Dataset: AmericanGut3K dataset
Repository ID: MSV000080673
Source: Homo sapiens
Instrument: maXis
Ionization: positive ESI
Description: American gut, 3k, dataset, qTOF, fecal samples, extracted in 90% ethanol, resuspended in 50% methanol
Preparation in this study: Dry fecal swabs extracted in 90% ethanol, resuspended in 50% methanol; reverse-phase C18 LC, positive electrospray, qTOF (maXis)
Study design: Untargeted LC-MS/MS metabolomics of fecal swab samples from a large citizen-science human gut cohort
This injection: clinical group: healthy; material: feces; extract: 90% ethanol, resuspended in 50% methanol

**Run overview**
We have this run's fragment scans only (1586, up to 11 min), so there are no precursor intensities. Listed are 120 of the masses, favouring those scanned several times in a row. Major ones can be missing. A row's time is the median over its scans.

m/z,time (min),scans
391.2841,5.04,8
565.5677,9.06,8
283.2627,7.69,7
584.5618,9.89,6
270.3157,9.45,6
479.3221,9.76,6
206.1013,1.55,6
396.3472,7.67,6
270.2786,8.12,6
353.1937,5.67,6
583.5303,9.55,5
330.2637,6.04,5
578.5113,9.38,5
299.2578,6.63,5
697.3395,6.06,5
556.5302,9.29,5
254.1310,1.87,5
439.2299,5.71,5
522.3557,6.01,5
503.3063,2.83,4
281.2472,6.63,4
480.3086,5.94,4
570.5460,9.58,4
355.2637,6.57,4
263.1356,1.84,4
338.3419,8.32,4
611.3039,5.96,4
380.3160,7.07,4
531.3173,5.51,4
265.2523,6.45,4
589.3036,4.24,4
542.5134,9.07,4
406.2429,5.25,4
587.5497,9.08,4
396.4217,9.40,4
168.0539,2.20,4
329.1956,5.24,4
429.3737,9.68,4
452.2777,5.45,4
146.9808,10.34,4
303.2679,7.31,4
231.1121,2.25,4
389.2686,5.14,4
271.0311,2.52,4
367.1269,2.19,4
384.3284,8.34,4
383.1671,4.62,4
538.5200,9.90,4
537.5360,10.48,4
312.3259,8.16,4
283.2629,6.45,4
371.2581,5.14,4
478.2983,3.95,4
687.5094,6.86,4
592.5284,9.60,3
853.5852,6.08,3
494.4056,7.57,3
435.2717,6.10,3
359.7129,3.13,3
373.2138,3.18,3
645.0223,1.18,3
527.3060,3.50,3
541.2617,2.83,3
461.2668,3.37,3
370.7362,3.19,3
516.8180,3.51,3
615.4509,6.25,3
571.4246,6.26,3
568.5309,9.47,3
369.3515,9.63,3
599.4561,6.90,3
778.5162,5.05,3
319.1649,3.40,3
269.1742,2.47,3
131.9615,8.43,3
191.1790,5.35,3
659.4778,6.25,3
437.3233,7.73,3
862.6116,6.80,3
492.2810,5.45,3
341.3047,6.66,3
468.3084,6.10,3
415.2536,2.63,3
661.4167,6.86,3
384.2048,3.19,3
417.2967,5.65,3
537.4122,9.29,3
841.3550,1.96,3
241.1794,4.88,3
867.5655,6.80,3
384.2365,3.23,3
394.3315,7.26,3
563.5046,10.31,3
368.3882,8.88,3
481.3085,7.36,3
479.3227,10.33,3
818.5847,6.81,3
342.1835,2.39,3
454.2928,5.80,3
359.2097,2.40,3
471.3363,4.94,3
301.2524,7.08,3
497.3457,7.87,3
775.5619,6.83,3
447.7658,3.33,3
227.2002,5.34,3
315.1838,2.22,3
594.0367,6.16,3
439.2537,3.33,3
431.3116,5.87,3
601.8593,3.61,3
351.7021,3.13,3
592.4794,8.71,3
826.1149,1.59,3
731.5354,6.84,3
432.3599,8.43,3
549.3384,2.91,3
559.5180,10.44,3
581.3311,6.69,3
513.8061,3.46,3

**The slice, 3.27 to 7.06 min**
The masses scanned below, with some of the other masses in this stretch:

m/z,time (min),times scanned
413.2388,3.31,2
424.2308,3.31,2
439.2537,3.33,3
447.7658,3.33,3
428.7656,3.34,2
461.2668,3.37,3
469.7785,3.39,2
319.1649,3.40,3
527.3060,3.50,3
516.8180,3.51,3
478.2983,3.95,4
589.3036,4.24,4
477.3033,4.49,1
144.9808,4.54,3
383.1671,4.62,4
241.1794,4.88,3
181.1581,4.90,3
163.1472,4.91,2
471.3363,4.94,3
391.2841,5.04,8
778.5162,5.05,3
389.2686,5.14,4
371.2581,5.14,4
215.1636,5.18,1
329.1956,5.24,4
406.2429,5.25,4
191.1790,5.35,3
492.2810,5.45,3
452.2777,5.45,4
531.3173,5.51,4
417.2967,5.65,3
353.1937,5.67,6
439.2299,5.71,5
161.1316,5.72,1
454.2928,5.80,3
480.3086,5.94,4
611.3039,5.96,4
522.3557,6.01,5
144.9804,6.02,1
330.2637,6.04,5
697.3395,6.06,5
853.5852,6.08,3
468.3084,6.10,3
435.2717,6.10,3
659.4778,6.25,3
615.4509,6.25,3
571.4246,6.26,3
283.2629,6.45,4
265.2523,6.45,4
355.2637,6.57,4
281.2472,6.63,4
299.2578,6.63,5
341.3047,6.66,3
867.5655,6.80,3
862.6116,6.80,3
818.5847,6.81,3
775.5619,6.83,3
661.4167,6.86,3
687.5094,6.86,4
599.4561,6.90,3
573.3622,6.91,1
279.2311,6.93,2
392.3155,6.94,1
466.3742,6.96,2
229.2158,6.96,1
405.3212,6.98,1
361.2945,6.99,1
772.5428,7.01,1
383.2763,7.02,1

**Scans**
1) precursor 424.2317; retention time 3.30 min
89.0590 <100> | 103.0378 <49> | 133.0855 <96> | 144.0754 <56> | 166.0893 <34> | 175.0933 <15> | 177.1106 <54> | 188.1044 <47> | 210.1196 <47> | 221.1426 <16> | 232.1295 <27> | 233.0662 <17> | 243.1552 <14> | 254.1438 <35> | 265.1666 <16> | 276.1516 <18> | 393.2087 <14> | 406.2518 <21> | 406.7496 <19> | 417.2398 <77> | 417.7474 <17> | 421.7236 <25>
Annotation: Low-mass fragments fit 144.0754 C5H10N3O2+, 133.0855 C6H13O3+, 103.0378 C4H7O3+, 89.0590 C4H9O2+. Often a marker: 133.0855 (polyethylene glycol unit), 89.0590 (polyethylene glycol unit); isomers are possible. No confident formula. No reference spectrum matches.

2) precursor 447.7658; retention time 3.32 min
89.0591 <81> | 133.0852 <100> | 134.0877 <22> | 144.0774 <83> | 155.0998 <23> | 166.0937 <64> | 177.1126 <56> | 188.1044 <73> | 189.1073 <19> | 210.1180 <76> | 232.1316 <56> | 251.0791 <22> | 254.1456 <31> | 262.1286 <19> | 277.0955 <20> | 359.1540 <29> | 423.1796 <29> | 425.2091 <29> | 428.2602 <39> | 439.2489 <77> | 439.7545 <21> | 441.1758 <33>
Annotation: Low-mass fragments fit 133.0852 C6H13O3+, 89.0591 C4H9O2+. Often a marker: 133.0852 (polyethylene glycol unit), 89.0591 (polyethylene glycol unit); isomers are possible. No confident formula. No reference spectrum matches.

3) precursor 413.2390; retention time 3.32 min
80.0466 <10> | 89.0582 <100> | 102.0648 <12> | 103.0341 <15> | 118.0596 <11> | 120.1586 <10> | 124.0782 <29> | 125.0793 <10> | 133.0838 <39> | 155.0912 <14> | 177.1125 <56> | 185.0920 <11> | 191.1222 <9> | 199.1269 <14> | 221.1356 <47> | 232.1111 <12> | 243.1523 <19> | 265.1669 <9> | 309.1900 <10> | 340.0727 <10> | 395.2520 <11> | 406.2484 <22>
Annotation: Best ion formula, uncertain: C18H37O10+. This scan alone may not settle the call. Some main peaks are unassigned, so the spectrum may be mixed.

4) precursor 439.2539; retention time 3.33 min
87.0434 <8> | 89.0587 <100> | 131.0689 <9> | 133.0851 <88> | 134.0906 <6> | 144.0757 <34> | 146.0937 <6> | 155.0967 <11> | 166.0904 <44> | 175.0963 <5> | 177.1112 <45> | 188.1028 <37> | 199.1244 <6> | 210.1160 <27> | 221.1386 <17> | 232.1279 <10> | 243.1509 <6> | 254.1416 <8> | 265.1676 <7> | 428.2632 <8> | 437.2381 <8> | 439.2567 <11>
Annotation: Best ion formula, uncertain: C20H39O10+. Another ion of the same compound would help confirm this. (p = 0.53).
Assigned peaks: m/z 87.0434 C4H7O2+; m/z 89.0587 C4H9O2+; m/z 131.0689 C6H11O3+; m/z 133.0851 C6H13O3+; m/z 175.0963 C8H15O4+; m/z 177.1112 C8H17O4+

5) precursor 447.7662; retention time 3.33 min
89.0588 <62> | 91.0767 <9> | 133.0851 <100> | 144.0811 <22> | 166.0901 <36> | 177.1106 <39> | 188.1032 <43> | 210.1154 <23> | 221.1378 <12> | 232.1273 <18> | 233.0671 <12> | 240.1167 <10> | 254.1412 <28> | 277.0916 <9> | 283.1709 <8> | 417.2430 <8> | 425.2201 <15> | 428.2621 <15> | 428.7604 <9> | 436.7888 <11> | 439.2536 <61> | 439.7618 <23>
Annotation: Low-mass fragments fit 133.0851 C6H13O3+, 89.0588 C4H9O2+. Often a marker: 133.0851 (polyethylene glycol unit), 89.0588 (polyethylene glycol unit); isomers are possible. No confident formula. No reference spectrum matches.

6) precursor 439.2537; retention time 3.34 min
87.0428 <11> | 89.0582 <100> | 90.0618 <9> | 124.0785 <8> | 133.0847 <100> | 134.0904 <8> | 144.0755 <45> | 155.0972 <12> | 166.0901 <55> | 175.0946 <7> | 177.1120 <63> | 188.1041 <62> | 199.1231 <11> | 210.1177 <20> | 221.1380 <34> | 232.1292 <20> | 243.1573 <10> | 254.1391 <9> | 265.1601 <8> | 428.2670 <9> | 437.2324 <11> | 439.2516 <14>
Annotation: Best ion formula, uncertain: C20H39O10+. This scan alone may not settle the call. (p = 0.78).
Assigned peaks: m/z 87.0428 C4H7O2+; m/z 89.0582 C4H9O2+; m/z 133.0847 C6H13O3+; m/z 175.0946 C8H15O4+; m/z 177.1120 C8H17O4+; m/z 243.1573 C13H23O4+ (C7H16O6 lost); m/z 439.2516 C20H39O10+ precursor

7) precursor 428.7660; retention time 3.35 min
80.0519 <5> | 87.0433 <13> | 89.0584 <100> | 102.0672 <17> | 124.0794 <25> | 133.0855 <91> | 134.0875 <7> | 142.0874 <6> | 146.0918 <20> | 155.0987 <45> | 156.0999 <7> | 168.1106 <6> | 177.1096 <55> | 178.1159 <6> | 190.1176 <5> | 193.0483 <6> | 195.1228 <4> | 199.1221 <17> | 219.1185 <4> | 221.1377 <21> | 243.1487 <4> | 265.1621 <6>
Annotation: Low-mass fragments fit 146.0918 C5H12N3O2+, 133.0855 C6H13O3+, 87.0433 C4H7O2+. Often a marker: 133.0855 (polyethylene glycol unit); isomers are possible. No confident formula. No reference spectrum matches.

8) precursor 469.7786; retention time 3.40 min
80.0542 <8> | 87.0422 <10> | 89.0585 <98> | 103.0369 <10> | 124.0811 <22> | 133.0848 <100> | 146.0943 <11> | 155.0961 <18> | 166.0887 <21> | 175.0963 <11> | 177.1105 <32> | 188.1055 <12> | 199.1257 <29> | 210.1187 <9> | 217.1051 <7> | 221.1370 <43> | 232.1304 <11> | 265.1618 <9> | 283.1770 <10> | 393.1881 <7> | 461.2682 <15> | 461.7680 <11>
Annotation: Low-mass fragments fit 133.0848 C6H13O3+, 89.0585 C4H9O2+. Often a marker: 133.0848 (polyethylene glycol unit), 89.0585 (polyethylene glycol unit); isomers are possible. No confident formula. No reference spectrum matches.

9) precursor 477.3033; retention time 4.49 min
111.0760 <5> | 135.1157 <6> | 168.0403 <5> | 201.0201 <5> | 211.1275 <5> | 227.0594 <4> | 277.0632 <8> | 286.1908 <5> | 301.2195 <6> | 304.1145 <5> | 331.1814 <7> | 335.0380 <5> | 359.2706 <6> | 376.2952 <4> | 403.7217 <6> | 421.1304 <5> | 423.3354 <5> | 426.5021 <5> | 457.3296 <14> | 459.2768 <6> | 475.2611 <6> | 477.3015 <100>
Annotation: Best ion formula, uncertain: C22H46NaO9+. Another ion of the same compound would help confirm this.

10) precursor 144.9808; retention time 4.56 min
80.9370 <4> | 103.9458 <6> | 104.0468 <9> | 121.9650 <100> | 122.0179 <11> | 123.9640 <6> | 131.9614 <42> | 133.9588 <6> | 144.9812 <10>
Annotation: Reads as inorganic or metal-containing ion. (p = 0.80)

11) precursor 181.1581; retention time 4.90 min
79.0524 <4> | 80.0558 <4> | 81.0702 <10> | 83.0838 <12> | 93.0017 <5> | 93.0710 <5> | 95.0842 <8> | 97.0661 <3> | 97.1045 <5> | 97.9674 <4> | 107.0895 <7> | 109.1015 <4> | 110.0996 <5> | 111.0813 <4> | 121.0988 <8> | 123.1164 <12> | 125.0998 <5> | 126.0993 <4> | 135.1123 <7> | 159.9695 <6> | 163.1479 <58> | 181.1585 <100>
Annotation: Ion formula C12H21O+; adduct and structure open. This scan alone may not settle the call. (p = 0.98).
Assigned peaks: m/z 81.0702 C6H9+ (C6H12O lost); m/z 95.0842 C7H11+ (C5H10O lost); m/z 109.1015 C8H13+ (C4H8O lost); m/z 123.1164 C9H15+ (C3H6O lost); m/z 163.1479 C12H19+ (H2O lost); m/z 181.1585 C12H21O+ precursor

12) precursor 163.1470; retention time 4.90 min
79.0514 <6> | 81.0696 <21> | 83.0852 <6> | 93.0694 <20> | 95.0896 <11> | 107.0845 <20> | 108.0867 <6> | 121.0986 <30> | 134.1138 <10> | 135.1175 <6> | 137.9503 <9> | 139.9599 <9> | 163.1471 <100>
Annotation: Mass differences fit C3H6 to 121.0986, C4H8 to 107.0845. Low-mass fragments fit 107.0845 C8H11+, 93.0694 C7H9+, 83.0852 C6H11+, 81.0696 C6H9+. No confident formula. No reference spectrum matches.

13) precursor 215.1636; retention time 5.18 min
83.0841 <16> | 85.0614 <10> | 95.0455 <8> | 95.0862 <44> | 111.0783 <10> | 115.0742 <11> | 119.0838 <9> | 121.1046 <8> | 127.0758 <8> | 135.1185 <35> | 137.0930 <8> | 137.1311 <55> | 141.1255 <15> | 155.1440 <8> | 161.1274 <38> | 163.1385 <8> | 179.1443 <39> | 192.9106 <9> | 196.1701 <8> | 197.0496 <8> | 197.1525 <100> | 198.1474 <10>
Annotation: Ion formula C12H23O3+; adduct and structure open. Another ion of the same compound would help confirm this.

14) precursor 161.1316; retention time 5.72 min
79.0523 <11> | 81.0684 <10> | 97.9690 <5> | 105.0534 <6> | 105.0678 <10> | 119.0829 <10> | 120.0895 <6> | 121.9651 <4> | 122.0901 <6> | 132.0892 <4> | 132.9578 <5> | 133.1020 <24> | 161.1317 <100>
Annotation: Best ion formula, uncertain: C12H17+. This scan alone may not settle the call.

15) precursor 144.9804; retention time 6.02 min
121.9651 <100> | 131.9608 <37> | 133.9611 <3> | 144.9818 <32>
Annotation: Reads as inorganic or metal-containing ion. (p = 0.80)

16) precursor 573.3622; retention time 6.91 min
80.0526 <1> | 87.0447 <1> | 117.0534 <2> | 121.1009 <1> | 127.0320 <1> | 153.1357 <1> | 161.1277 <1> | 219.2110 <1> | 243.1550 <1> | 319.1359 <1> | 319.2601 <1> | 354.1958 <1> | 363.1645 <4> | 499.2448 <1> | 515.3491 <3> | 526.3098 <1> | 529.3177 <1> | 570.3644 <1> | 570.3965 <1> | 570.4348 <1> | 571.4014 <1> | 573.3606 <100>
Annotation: Best ion formula, uncertain: C28H54NaO10+. This scan alone may not settle the call.

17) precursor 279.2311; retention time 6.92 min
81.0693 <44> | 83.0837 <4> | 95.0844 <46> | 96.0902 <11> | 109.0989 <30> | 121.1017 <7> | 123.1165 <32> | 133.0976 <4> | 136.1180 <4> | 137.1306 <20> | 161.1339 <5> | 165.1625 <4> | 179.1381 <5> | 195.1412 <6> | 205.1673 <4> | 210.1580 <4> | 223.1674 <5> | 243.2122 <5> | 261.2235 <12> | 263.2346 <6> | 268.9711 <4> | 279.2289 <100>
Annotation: C18H31O2+; most likely C18H30O2 as [M+H]+. No structure assigned. This scan alone may not settle the call. (p = 0.72).
Assigned peaks: m/z 81.0693 C6H9+ (C12H22O2 lost); m/z 95.0844 C7H11+ (C11H20O2 lost); m/z 123.1165 C9H15+ (C9H16O2 lost); m/z 165.1625 C12H21+ (C6H10O2 lost); m/z 223.1674 C14H23O2+ (C4H8 lost); m/z 279.2289 C18H31O2+ precursor

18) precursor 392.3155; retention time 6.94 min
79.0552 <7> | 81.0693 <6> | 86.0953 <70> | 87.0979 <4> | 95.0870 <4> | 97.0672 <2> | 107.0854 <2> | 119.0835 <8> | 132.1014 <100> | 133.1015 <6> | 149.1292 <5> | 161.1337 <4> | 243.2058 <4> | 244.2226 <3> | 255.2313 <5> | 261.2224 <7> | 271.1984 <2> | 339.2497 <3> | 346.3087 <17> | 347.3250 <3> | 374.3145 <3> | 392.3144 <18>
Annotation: C24H42NO3+; most likely C24H41NO3 as [M+H]+. No structure assigned. This scan alone may not settle the call. (p = 0.79).
Assigned peaks: m/z 81.0693 C6H9+; m/z 86.0953 C5H12N+; m/z 132.1014 C6H14NO2+; m/z 255.2313 C16H31O2+ (C8H11NO lost); m/z 346.3087 C23H40NO+ (CH2O2 lost); m/z 392.3144 C24H42NO3+ precursor

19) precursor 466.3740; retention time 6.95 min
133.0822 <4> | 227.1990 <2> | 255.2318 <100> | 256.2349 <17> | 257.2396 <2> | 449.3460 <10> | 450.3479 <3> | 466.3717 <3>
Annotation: Best ion formula, uncertain: C24H52NO7+. This scan alone may not settle the call.

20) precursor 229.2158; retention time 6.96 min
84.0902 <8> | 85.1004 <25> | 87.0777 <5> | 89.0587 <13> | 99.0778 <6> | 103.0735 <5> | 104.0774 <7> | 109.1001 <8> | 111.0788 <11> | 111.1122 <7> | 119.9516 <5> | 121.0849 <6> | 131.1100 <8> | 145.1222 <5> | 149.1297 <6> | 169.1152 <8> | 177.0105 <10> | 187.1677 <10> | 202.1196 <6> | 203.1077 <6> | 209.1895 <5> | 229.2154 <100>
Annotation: C14H29O2+; most likely C14H28O2 as [M+H]+. No structure assigned.

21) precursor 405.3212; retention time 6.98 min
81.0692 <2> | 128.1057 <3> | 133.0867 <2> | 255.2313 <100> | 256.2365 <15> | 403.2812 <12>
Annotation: [M+H]+ of C22H44O6; a weak lead is 2-[2-[2-(2-hydroxyethoxy)ethoxy]ethoxy]ethyl tetradecanoate, CCCCCCCCCCCCCC(=O)OCCOCCOCCOCCO or something close to it. (p = 0.53). Likely class: Fatty Acyls.
Assigned peaks: m/z 255.2313 C16H31O2+ (C6H14O4 lost)

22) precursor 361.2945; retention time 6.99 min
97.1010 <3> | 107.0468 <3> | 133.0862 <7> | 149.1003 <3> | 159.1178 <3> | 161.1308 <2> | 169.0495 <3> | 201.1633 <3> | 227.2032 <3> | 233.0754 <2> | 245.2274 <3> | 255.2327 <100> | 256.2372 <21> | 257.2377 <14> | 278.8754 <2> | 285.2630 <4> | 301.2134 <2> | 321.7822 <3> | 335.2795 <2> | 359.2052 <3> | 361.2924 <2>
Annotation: Best ion formula, uncertain: C20H41O5+. This scan alone may not settle the call.

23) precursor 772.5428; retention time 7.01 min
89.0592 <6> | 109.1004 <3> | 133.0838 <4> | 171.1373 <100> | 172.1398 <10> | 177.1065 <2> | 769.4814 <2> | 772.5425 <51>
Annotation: Low-mass fragments fit 171.1373 C10H19O2+, 89.0592 C4H9O2+. No confident formula. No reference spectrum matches.

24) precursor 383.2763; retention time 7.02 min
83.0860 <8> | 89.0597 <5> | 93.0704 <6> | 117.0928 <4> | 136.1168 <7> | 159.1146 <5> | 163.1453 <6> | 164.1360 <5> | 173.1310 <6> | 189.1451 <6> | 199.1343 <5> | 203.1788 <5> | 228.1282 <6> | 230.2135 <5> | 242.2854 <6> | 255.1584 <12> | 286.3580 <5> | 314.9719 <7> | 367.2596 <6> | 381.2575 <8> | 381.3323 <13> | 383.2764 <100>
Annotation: Best ion formula, uncertain: C20H40NaO5+. Another ion of the same compound would help confirm this.

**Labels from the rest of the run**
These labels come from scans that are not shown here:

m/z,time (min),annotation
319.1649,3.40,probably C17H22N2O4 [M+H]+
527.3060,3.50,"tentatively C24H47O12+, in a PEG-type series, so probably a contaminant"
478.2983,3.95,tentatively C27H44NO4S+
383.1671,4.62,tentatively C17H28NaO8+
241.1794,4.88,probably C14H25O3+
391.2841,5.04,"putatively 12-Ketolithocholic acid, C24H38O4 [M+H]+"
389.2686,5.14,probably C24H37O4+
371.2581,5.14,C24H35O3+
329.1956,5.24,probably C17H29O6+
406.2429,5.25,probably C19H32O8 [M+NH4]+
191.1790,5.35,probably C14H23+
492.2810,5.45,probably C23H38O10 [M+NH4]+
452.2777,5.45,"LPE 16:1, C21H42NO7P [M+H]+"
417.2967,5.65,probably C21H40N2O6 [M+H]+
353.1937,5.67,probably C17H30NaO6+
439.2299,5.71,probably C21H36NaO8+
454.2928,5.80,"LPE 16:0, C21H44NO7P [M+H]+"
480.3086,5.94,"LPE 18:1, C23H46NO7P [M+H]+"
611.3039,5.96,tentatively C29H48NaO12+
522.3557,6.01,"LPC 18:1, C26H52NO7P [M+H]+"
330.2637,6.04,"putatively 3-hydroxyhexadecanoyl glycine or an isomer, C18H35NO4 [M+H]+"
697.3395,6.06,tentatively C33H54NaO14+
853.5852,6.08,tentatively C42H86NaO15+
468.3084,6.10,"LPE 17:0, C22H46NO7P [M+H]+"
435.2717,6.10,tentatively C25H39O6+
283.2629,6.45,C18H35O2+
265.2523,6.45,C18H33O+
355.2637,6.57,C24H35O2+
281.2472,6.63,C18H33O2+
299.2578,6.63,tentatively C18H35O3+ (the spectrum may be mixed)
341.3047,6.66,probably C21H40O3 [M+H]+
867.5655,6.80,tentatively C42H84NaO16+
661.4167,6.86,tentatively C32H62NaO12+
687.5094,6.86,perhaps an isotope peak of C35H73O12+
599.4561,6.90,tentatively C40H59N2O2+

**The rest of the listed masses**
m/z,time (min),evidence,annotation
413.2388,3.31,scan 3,tentatively C18H37O10+ (the spectrum may be mixed)
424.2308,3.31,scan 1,no label
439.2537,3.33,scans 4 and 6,"tentatively C20H39O10+, in a PEG-type series, so probably a contaminant"
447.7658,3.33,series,"likely a PEG-type polymer or detergent, in a series with steps of C2H4O"
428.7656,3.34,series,"likely a PEG-type polymer or detergent, in a series with steps of C2H4O"
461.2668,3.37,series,"likely a PEG-type polymer or detergent, in a series with steps of C2H4O"
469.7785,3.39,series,"likely a PEG-type polymer or detergent, in a series with steps of C2H4O"
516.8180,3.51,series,"likely a PEG-type polymer or detergent, in a series with steps of C2H4O"
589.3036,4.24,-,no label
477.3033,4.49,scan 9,tentatively C22H46NaO9+
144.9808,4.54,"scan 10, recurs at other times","probably an inorganic or metal-containing ion (perhaps background, or a peak's tail)"
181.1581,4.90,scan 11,probably C12H21O+
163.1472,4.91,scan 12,no label
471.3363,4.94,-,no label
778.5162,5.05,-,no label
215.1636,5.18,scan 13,probably C12H23O3+
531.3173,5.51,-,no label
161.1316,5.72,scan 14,tentatively C12H17+
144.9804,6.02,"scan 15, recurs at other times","probably an inorganic or metal-containing ion (perhaps background, or a peak's tail)"
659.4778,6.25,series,"likely a PEG-type polymer or detergent, in a series with steps of C2H4O"
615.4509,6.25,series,"likely a PEG-type polymer or detergent, in a series with steps of C2H4O"
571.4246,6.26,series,"likely a PEG-type polymer or detergent, in a series with steps of C2H4O"
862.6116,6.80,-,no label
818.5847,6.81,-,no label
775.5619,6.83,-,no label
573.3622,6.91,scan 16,tentatively C28H54NaO10+
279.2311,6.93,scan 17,probably C18H30O2 [M+H]+
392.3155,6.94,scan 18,probably C24H41NO3 [M+H]+
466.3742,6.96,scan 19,tentatively C24H52NO7+
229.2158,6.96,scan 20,probably C14H28O2 [M+H]+
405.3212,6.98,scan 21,"tentatively 2-[2-[2-(2-hydroxyethoxy)ethoxy]ethoxy]ethyl tetradecanoate or an isomer, C22H44O6 [M+H]+, usually a lab contaminant"
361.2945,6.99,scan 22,tentatively C20H41O5+
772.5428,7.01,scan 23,no label
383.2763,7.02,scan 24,tentatively C20H40NaO5+